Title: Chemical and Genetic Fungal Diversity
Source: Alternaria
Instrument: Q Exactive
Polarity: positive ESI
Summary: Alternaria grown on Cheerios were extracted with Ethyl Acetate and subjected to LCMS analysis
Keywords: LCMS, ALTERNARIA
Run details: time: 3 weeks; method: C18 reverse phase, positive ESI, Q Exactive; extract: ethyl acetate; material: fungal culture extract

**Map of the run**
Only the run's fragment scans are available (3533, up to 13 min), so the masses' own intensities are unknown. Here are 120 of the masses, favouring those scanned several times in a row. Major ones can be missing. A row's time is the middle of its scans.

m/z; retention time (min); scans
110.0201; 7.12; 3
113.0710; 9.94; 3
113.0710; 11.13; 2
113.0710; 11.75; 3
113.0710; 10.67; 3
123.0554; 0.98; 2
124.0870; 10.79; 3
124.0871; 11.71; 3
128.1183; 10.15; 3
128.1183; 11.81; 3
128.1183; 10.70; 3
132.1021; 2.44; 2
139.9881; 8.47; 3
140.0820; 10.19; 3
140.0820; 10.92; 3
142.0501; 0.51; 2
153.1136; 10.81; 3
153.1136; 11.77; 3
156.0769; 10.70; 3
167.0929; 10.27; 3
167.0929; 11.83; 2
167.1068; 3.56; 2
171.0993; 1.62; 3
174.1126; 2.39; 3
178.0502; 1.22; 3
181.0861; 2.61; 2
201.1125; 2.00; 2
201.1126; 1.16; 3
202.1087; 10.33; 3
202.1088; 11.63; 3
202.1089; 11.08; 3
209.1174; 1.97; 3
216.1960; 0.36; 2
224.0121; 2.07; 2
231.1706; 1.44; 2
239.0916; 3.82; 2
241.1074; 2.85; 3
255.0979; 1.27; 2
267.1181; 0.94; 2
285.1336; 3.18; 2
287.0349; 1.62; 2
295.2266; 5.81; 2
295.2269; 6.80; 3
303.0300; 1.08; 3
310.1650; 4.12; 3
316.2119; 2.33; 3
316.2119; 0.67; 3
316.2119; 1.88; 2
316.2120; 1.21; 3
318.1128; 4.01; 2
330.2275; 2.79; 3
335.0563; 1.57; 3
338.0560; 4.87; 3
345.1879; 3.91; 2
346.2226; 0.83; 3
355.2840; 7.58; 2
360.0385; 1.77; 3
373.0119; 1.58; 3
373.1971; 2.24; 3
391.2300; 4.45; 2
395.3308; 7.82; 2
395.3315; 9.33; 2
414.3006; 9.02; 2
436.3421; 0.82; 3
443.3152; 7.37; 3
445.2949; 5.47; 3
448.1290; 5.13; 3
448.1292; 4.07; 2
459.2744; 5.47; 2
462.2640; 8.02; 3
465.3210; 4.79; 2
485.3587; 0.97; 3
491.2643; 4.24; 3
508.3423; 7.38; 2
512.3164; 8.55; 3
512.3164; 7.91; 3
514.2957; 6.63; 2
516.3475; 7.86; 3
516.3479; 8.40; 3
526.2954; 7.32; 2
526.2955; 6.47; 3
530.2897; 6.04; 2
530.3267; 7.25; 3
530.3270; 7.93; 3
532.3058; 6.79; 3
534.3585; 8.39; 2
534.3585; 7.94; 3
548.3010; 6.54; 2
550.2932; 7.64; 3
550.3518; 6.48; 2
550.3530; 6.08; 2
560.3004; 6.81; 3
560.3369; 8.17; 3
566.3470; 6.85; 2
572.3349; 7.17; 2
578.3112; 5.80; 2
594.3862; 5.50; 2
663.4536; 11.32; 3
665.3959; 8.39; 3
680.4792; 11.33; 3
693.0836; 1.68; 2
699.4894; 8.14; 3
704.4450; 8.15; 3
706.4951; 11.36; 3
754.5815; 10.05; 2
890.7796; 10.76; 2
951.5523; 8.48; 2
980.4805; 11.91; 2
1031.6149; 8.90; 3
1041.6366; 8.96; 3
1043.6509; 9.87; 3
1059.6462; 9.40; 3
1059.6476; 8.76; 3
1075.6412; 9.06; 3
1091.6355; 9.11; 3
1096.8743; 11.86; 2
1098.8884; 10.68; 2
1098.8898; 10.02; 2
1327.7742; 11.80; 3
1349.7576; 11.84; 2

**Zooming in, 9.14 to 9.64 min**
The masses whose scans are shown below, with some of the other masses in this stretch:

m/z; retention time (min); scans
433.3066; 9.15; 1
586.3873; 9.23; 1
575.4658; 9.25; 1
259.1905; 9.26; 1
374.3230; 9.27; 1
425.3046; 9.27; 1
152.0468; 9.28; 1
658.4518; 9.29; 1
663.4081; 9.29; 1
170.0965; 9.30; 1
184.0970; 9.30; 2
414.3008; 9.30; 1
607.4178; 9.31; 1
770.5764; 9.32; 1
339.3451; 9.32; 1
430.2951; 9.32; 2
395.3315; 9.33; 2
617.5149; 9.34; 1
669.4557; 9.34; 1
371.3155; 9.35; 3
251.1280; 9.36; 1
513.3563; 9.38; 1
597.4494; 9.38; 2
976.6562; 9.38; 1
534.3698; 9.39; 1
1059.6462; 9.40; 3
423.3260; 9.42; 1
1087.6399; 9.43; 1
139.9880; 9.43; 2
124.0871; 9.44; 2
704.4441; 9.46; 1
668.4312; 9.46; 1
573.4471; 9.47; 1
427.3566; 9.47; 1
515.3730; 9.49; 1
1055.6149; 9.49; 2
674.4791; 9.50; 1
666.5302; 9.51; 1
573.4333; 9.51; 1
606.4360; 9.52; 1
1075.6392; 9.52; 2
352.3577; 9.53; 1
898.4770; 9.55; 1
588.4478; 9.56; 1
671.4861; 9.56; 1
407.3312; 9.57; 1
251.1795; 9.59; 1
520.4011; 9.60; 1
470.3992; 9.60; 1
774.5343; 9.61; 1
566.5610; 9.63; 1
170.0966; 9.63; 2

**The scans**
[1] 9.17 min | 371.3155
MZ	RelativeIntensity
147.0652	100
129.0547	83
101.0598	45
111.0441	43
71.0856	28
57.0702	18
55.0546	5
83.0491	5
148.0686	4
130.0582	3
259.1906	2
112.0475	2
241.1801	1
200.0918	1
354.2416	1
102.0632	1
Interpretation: Level 2: Di(2-ethylhexyl) adipate | C22H42O4 | [M+H]+ | CCCCC(CC)COC(=O)CCCCC(=O)OCC(CC)CCCC. Belongs to Lipids and lipid-like molecules > Fatty Acyls.
Peaks: 55.0546 = C4H7+; 57.0702 = C4H9+ from *CCCC; 71.0856 = C5H11+; 101.0598 = C5H9O2+; 111.0441 = C6H7O2+; 129.0547 = C6H9O3+; 147.0652 = C6H11O4+; 241.1801 = C14H25O3+ from *C(=O)CCCCC(=O)OCC(CC)CCCC; 259.1906 = C14H27O4+ from *OC(=O)CCCCC(=O)OCC(CC)CCCC

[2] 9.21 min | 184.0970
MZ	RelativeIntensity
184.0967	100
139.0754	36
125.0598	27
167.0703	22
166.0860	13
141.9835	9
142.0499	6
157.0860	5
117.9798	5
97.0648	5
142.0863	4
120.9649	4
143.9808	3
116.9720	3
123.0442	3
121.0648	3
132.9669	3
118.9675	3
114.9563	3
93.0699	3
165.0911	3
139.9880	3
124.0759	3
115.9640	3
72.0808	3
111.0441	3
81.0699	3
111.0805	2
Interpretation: Composition C9H14NO3+; not identified further. Confidence 0.99.
Peaks: 72.0808 = C4H10N+; 81.0699 = C6H9+; 93.0699 = C7H9+ (C2H5NO3 lost); 97.0648 = C6H9O+ (C3H5NO2 lost); 111.0441 = C6H7O2+ (C3H7NO lost); 111.0805 = C7H11O+ (C2H3NO2 lost); 121.0648 = C8H9O+ (CH5NO2 lost); 123.0442 = C7H7O2+ (C2H7NO lost); 124.0759 = C7H10NO+ (C2H4O2 lost); 125.0598 = C7H9O2+ (C2H5NO lost); 139.0754 = C8H11O2+ (CH3NO lost); 142.0499 = C6H8NO3+ (C3H6 lost); 142.0863 = C7H12NO2+ (C2H2O lost); 157.0860 = C8H13O3+ (HCN lost); 166.0860 = C9H12NO2+ (H2O lost); 167.0703 = C9H11O3+ (NH3 lost); 184.0967 = precursor

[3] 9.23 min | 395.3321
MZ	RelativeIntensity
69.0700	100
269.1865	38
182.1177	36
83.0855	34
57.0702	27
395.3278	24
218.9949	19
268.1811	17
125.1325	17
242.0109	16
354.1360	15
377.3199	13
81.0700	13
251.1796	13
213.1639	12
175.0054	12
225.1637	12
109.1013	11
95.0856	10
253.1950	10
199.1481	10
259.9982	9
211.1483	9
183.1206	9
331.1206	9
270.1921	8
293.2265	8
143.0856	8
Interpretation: Composition C28H43O+; not identified further. Confidence 0.97. Likely class: Steroids and steroid derivatives.
Peaks: 57.0702 = C4H9+; 69.0700 = C5H9+; 81.0700 = C6H9+; 83.0855 = C6H11+; 95.0856 = C7H11+; 109.1013 = C8H13+; 125.1325 = C9H17+; 143.0856 = C11H11+; 199.1481 = C15H19+; 211.1483 = C16H19+; 213.1639 = C16H21+; 225.1637 = C17H21+; 251.1796 = C19H23+; 253.1950 = C19H25+; 293.2265 = C22H29+; 377.3199 = C28H41+ (H2O lost); 395.3278 = precursor

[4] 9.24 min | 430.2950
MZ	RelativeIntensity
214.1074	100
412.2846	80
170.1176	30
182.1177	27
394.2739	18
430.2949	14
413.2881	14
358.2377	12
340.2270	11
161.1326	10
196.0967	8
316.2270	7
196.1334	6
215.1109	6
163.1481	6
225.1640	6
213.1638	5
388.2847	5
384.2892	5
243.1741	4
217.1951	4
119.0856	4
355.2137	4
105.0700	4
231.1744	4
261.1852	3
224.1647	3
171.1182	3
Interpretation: [M+H]+ of C26H39NO4; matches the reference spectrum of CCC(C)c1c(O)c(C(=O)C2C3C(C)CC(C)CC3C=CC2C2(C)OC2C)c(O)n1C.
Peaks: 105.0700 = C8H9+; 119.0856 = C9H11+; 161.1326 = C12H17+; 163.1481 = C12H19+; 170.1176 = C9H16NO2+ from *c1c(O)c(C(C)CC)n(C)c1O; 182.1177 = C10H16NO2+; 196.0967 = C10H14NO3+ from *C(=O)c1c(O)c(C(C)CC)n(C)c1O; 196.1334 = C11H18NO2+; 213.1638 = C16H21+; 214.1074 = C10H16NO4+; 217.1951 = C16H25+; 224.1647 = C13H22NO2+; 225.1640 = C17H21+; 231.1744 = C16H23O+; 243.1741 = C17H23O+; 261.1852 = C17H25O2+ from *C(=O)C1C2C(C)CC(C)CC2C=CC1C1(C)OC1C; 316.2270 = C20H30NO2+; 340.2270 = C22H30NO2+ (C4H10O2 lost); 358.2377 = C22H32NO3+ from *C1C=CC2CC(C)CC(C)C2C1C(=O)c1c(O)c(C(C)CC)n(C)c1O; 384.2892 = C25H38NO2+ (CH2O2 lost); 388.2847 = C24H38NO3+ (C2H2O lost); 394.2739 = C26H36NO2+ (2 H2O lost); 412.2846 = C26H38NO3+ (H2O lost); 430.2949 = precursor

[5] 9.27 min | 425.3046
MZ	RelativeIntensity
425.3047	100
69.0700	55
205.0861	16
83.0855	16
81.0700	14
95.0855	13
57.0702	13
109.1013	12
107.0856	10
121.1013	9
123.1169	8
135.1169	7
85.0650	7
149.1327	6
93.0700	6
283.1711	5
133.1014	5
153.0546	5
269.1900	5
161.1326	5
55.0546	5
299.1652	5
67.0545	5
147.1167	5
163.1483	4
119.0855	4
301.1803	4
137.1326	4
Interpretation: Composition C28H41O3+; not identified further. Confidence 0.99.
Peaks: 55.0546 = C4H7+; 57.0702 = C4H9+; 67.0545 = C5H7+; 69.0700 = C5H9+; 81.0700 = C6H9+; 83.0855 = C6H11+; 85.0650 = C5H9O+; 93.0700 = C7H9+; 95.0855 = C7H11+; 107.0856 = C8H11+; 109.1013 = C8H13+; 119.0855 = C9H11+; 123.1169 = C9H15+; 133.1014 = C10H13+; 135.1169 = C10H15+; 137.1326 = C10H17+; 147.1167 = C11H15+; 149.1327 = C11H17+; 153.0546 = C8H9O3+; 161.1326 = C12H17+; 163.1483 = C12H19+; 205.0861 = C12H13O3+; 269.1900 = C19H25O+; 299.1652 = C19H23O3+; 301.1803 = C19H25O3+; 425.3047 = precursor

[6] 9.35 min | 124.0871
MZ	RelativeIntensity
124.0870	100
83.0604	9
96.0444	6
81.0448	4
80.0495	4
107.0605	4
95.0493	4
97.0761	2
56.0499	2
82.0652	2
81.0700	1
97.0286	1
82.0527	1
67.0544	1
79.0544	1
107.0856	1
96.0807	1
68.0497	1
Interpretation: Composition C6H10N3+; not identified further. Confidence 1.00. Likely class: Diazines.
Peaks: 56.0499 = C3H6N+ (C3H4N2 lost); 67.0544 = C5H7+ (CH3N3 lost); 68.0497 = C4H6N+ (C2H4N2 lost); 80.0495 = C5H6N+ (CH4N2 lost); 81.0448 = C4H5N2+ (C2H5N lost); 82.0652 = C5H8N+ (CH2N2 lost); 83.0604 = C4H7N2+ (C2H3N lost); 97.0761 = C5H9N2+ (HCN lost); 107.0605 = C6H7N2+ (NH3 lost); 124.0870 = precursor

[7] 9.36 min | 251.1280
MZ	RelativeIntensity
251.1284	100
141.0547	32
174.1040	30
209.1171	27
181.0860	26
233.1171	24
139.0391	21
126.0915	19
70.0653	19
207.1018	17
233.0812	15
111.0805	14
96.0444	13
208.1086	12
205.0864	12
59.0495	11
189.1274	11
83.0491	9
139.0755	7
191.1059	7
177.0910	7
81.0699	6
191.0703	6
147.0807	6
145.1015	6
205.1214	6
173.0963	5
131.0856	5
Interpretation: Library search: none. Formula: undetermined. Losses from the precursor: H2O to 233.1171, C2H2O to 209.1171, C2H6O to 205.0864, C2H4O2 to 191.1059. Low-mass fragments fit 145.1015 C11H13+, 141.0547 C7H9O3+, 139.0755 C8H11O2+, 139.0391 C7H7O3+, 131.0856 C10H11+, 126.0915 C7H12NO+, 111.0805 C7H11O+, 83.0491 C5H7O+, 81.0699 C6H9+, 70.0653 C4H8N+, 59.0495 C3H7O+. Often a marker: 70.0653 (proline immonium); isomers are possible.

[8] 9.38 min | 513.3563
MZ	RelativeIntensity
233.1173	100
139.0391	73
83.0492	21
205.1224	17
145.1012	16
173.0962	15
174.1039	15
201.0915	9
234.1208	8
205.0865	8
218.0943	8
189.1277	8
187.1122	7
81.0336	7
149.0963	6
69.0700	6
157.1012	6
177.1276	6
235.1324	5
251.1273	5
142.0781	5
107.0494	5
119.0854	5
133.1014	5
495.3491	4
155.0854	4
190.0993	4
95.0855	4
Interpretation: Ion C32H49O5+, likely [M+H]+ of C32H48O5; structure open. Confidence 0.76.
Peaks: 69.0700 = C5H9+; 81.0336 = C5H5O+; 83.0492 = C5H7O+; 107.0494 = C7H7O+; 119.0854 = C9H11+; 133.1014 = C10H13+; 139.0391 = C7H7O3+; 145.1012 = C11H13+; 149.0963 = C10H13O+; 155.0854 = C12H11+; 157.1012 = C12H13+; 173.0962 = C12H13O+; 174.1039 = C12H14O+•; 177.1276 = C12H17O+; 187.1122 = C13H15O+; 189.1277 = C13H17O+; 201.0915 = C13H13O2+; 205.0865 = C12H13O3+; 205.1224 = C13H17O2+; 233.1173 = C14H17O3+; 235.1324 = C14H19O3+; 251.1273 = C14H19O4+

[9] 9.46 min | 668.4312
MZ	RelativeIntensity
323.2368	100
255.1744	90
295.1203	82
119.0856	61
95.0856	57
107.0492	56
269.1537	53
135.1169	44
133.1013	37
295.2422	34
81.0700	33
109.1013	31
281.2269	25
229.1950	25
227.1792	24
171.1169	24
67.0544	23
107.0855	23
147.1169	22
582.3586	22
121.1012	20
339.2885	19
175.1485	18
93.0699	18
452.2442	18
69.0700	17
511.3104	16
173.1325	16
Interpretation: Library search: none. Formula candidates: C43H58NO5+, score 0.57. If C43H58NO5+: assigned ions: 582.3586 C38H48NO4+, 452.2442 C27H34NO5+, 339.2885 C21H39O3+, 323.2368 C23H31O+, 295.2422 C22H31+, 281.2269 C21H29+, 269.1537 C18H21O2+, 255.1744 C18H23O+, 229.1950 C17H25+, 227.1792 C17H23+, 175.1485 C13H19+, 173.1325 C13H17+, 171.1169 C13H15+, 147.1169 C11H15+, 135.1169 C10H15+, 133.1013 C10H13+, 119.0856 C9H11+, 109.1013 C8H13+, 107.0855 C8H11+, 107.0492 C7H7O+, 95.0856 C7H11+, 93.0699 C7H9+, 81.0700 C6H9+, 69.0700 C5H9+, 67.0544 C5H7+.

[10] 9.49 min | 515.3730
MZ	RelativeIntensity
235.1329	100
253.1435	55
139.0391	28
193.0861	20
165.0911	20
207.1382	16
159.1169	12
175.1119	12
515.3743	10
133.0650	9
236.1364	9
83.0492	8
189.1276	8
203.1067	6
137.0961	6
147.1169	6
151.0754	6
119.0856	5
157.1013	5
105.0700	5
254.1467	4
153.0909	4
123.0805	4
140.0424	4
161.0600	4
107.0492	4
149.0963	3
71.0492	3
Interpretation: Best ion formula, uncertain: C32H51O5+. Confidence 0.89.
Peaks: 83.0492 = C5H7O+; 105.0700 = C8H9+; 119.0856 = C9H11+; 133.0650 = C9H9O+; 137.0961 = C9H13O+; 139.0391 = C7H7O3+; 147.1169 = C11H15+; 151.0754 = C9H11O2+; 157.1013 = C12H13+; 159.1169 = C12H15+; 165.0911 = C10H13O2+; 175.1119 = C12H15O+; 189.1276 = C13H17O+; 193.0861 = C11H13O3+; 203.1067 = C13H15O2+; 207.1382 = C13H19O2+; 235.1329 = C14H19O3+; 253.1435 = C14H21O4+; 515.3743 = precursor

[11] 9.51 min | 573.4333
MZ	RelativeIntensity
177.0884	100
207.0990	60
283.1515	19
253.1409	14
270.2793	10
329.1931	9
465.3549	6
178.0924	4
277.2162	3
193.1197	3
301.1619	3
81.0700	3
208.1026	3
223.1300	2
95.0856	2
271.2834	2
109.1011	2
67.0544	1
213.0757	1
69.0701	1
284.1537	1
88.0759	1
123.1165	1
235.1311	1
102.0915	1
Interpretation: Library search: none. Formula: undetermined.

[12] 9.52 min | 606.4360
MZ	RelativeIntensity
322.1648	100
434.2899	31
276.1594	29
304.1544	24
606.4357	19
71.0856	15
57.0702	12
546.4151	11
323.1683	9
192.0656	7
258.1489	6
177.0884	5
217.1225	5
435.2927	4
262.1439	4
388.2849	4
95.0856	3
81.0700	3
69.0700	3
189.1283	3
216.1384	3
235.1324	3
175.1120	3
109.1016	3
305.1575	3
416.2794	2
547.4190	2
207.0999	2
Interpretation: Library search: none. Formula candidates: C35H60NO7+, score 0.73. If C35H60NO7+: peaks explained: 546.4151 C33H56NO5+, 434.2899 C25H40NO5+, 322.1648 C17H24NO5+, 304.1544 C17H22NO4+, 276.1594 C16H22NO3+, 258.1489 C16H20NO2+, 217.1225 C14H17O2+, 192.0656 C10H10NO3+, 71.0856 C5H11+, 57.0702 C4H9+. Losses from the precursor: C2H4O2 to 546.4151.

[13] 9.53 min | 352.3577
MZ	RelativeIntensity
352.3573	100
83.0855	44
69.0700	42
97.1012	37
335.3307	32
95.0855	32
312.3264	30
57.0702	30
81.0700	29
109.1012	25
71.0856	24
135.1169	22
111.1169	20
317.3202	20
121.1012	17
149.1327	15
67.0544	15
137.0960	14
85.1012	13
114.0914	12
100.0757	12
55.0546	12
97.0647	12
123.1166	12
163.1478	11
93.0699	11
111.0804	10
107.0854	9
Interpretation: Ion C23H46NO+, likely [M+H]+ of C23H45NO; structure open. Confidence 0.92. Likely class: Fatty Acyls.
Peaks: 55.0546 = C4H7+; 57.0702 = C4H9+; 67.0544 = C5H7+; 69.0700 = C5H9+; 71.0856 = C5H11+; 81.0700 = C6H9+; 83.0855 = C6H11+; 85.1012 = C6H13+; 93.0699 = C7H9+; 95.0855 = C7H11+; 97.0647 = C6H9O+; 97.1012 = C7H13+; 100.0757 = C5H10NO+; 107.0854 = C8H11+; 109.1012 = C8H13+; 111.0804 = C7H11O+; 111.1169 = C8H15+; 114.0914 = C6H12NO+; 123.1166 = C9H15+; 135.1169 = C10H15+; 137.0960 = C9H13O+; 149.1327 = C11H17+; 163.1478 = C12H19+; 312.3264 = C20H42NO+ (C3H4 lost); 317.3202 = C23H41+ (H2O + NH3 lost); 335.3307 = C23H43O+ (NH3 lost); 352.3573 = precursor

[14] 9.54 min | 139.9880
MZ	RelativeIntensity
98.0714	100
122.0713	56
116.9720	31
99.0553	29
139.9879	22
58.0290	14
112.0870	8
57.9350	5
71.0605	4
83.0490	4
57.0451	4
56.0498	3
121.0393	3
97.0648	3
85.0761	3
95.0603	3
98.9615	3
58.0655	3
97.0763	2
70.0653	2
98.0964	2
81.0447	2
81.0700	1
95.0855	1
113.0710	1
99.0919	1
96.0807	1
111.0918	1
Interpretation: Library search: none. Formula: undetermined.

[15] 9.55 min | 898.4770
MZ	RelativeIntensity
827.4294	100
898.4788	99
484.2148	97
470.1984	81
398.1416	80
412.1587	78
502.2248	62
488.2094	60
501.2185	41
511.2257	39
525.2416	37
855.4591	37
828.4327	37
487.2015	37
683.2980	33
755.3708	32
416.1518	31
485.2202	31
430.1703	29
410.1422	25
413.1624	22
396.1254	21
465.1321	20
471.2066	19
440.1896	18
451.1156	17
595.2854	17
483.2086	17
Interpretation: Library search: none. Formula: undetermined.

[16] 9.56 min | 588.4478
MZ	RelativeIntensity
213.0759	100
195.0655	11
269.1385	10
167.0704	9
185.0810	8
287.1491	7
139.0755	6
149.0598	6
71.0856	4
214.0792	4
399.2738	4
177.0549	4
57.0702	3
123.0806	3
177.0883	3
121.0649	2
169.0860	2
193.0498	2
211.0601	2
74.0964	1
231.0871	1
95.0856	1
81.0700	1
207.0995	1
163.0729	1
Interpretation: Ion C32H62NO8+, likely [M+NH4]+ of C32H58O8; structure open. Confidence 0.88. Likely class: Carboxylic acids and derivatives.
Peaks: 71.0856 = C5H11+; 139.0755 = C8H11O2+; 149.0598 = C9H9O2+; 167.0704 = C9H11O3+; 177.0549 = C10H9O3+; 185.0810 = C9H13O4+; 195.0655 = C10H11O4+; 213.0759 = C10H13O5+; 269.1385 = C14H21O5+; 287.1491 = C14H23O6+; 399.2738 = C22H39O6+
Ranked candidates for C32H58O8 [M+NH4]+: tris(2-ethylhexyl) 2-acetyloxypropane-1,2,3-tricarboxylate, CCCCC(CC)COC(=O)CC(CC(=O)OCC(CC)CCCC)(OC(C)=O)C(=O)OCC(CC)CCCC: 27%; other: 73%

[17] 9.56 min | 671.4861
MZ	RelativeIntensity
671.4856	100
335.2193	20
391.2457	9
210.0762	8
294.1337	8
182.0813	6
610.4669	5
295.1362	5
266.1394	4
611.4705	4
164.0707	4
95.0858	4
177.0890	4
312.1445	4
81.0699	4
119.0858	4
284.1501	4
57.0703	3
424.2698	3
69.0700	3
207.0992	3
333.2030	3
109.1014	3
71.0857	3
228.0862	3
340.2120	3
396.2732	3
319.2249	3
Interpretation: Best ion formula, uncertain: C39H68NaO7+.
Peaks: 57.0703 = C4H9+; 69.0700 = C5H9+; 71.0857 = C5H11+; 81.0699 = C6H9+; 95.0858 = C7H11+; 109.1014 = C8H13+; 119.0858 = C9H11+; 177.0890 = C9H14NaO2+; 207.0992 = C10H16NaO3+; 319.2249 = C18H32NaO3+; 333.2030 = C18H30NaO4+; 335.2193 = C18H32NaO4+; 391.2457 = C21H36NaO5+; 671.4856 = precursor

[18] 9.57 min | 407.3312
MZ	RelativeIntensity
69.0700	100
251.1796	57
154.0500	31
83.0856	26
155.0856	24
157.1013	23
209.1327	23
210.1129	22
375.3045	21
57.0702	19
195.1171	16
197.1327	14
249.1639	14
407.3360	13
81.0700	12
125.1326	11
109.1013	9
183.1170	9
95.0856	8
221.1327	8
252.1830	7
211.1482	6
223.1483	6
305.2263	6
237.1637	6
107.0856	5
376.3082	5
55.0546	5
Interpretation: Best ion formula, uncertain: C29H43O+. Confidence 0.59.
Peaks: 55.0546 = C4H7+; 57.0702 = C4H9+; 69.0700 = C5H9+; 81.0700 = C6H9+; 83.0856 = C6H11+; 95.0856 = C7H11+; 107.0856 = C8H11+; 109.1013 = C8H13+; 125.1326 = C9H17+; 155.0856 = C12H11+; 157.1013 = C12H13+; 183.1170 = C14H15+; 195.1171 = C15H15+; 197.1327 = C15H17+; 209.1327 = C16H17+; 211.1482 = C16H19+; 221.1327 = C17H17+; 223.1483 = C17H19+; 237.1637 = C18H21+; 249.1639 = C19H21+; 251.1796 = C19H23+; 305.2263 = C23H29+; 375.3045 = C28H39+ (CH4O lost); 407.3360 = precursor
Ranked candidates for C29H46O3 [M+H-2H2O]+: COC1C=C2C(=CCC3(C)C2CCC3C(C)C=CC(C)C(C)C)C2(C)CCC(O)CC12O: 17%; other: 83%

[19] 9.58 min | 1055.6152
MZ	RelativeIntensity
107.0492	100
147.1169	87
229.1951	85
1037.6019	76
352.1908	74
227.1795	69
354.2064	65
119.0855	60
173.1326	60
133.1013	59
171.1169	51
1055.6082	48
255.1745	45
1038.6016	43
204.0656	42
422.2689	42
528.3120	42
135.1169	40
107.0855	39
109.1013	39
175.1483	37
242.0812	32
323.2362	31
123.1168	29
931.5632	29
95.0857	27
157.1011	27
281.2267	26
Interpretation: Best ion formula, uncertain: C68H83N2O8+. This ion alone may not settle the call. Confidence 0.82.
Peaks: 95.0857 = C7H11+; 107.0492 = C7H7O+; 107.0855 = C8H11+; 109.1013 = C8H13+; 119.0855 = C9H11+; 123.1168 = C9H15+; 133.1013 = C10H13+; 135.1169 = C10H15+; 147.1169 = C11H15+; 157.1011 = C12H13+; 171.1169 = C13H15+; 173.1326 = C13H17+; 175.1483 = C13H19+; 204.0656 = C11H10NO3+; 227.1795 = C17H23+; 229.1951 = C17H25+; 242.0812 = C14H12NO3+; 255.1745 = C18H23O+; 281.2267 = C21H29+; 323.2362 = C23H31O+; 352.1908 = C22H26NO3+; 354.2064 = C22H28NO3+; 422.2689 = C27H36NO3+; 931.5632 = C61H75N2O6+; 1037.6019 = C68H81N2O7+ (H2O lost); 1055.6082 = precursor

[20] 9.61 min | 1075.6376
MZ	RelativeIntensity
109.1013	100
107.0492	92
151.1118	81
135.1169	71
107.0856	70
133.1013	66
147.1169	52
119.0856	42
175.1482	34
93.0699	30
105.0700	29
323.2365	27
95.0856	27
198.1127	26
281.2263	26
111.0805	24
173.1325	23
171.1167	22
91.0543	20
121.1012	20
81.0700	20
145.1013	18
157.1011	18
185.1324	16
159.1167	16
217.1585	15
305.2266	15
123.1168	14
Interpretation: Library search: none. Formula: undetermined. Low-mass fragments fit 173.1325 C13H17+, 171.1167 C13H15+, 159.1167 C12H15+, 157.1011 C12H13+, 151.1118 C10H15O+, 147.1169 C11H15+, 145.1013 C11H13+, 135.1169 C10H15+, 133.1013 C10H13+, 123.1168 C9H15+, 119.0856 C9H11+, 111.0805 C7H11O+, 109.1013 C8H13+, 107.0856 C8H11+, 107.0492 C7H7O+, 105.0700 C8H9+, 95.0856 C7H11+, 93.0699 C7H9+, 91.0543 C7H7+, 81.0700 C6H9+. Often a marker: 91.0543 (benzyl or tropylium); isomers are possible.

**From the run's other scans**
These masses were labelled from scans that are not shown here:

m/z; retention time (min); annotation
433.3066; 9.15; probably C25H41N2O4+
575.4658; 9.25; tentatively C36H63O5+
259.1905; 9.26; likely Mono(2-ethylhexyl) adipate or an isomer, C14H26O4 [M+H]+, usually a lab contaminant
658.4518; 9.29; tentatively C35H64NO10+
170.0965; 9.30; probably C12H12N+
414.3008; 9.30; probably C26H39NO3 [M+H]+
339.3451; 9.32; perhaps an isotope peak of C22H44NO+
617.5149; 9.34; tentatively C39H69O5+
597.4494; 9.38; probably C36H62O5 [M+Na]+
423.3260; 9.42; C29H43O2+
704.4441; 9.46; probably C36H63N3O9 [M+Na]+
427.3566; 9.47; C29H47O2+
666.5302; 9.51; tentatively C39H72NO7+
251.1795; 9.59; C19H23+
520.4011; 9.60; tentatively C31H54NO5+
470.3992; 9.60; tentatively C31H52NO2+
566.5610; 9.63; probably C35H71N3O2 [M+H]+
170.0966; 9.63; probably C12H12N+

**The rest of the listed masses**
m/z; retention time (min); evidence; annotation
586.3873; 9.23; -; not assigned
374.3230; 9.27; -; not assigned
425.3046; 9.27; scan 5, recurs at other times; C28H41O3+ (perhaps background, or a peak's tail)
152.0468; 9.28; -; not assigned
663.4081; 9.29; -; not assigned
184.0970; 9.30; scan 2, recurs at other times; C9H14NO3+ (perhaps background, or a peak's tail)
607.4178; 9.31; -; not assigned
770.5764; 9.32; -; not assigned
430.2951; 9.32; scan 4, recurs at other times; putatively CCC(C)c1c(O)c(C(=O)C2C3C(C)CC(C)CC3C=CC2C2(C)OC2C)c(O)n1C, C26H39NO4 [M+H]+ (perhaps background, or a peak's tail)
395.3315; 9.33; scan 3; C28H43O+
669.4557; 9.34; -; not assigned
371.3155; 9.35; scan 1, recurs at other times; putatively Di(2-ethylhexyl) adipate, C22H42O4 [M+H]+, usually a lab contaminant (perhaps background, or a peak's tail)
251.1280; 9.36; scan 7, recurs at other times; not assigned (perhaps background, or a peak's tail)
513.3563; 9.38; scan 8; probably C32H48O5 [M+H]+
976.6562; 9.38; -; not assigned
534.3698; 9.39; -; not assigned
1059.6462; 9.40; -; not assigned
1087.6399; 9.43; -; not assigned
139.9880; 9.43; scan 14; not assigned
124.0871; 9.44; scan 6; C6H10N3+
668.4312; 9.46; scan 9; not assigned
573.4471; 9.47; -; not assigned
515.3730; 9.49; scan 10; tentatively C32H51O5+
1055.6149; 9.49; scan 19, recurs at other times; tentatively C68H83N2O8+ (perhaps background, or a peak's tail)
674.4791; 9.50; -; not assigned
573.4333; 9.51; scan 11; not assigned
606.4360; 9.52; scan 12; not assigned
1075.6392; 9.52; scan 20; not assigned
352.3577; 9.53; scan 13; probably C23H45NO [M+H]+
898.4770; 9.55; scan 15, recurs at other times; not assigned (perhaps background, or a peak's tail)
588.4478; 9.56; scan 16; probably C32H58O8 [M+NH4]+
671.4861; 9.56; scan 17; tentatively C39H68NaO7+
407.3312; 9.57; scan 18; tentatively C29H43O+
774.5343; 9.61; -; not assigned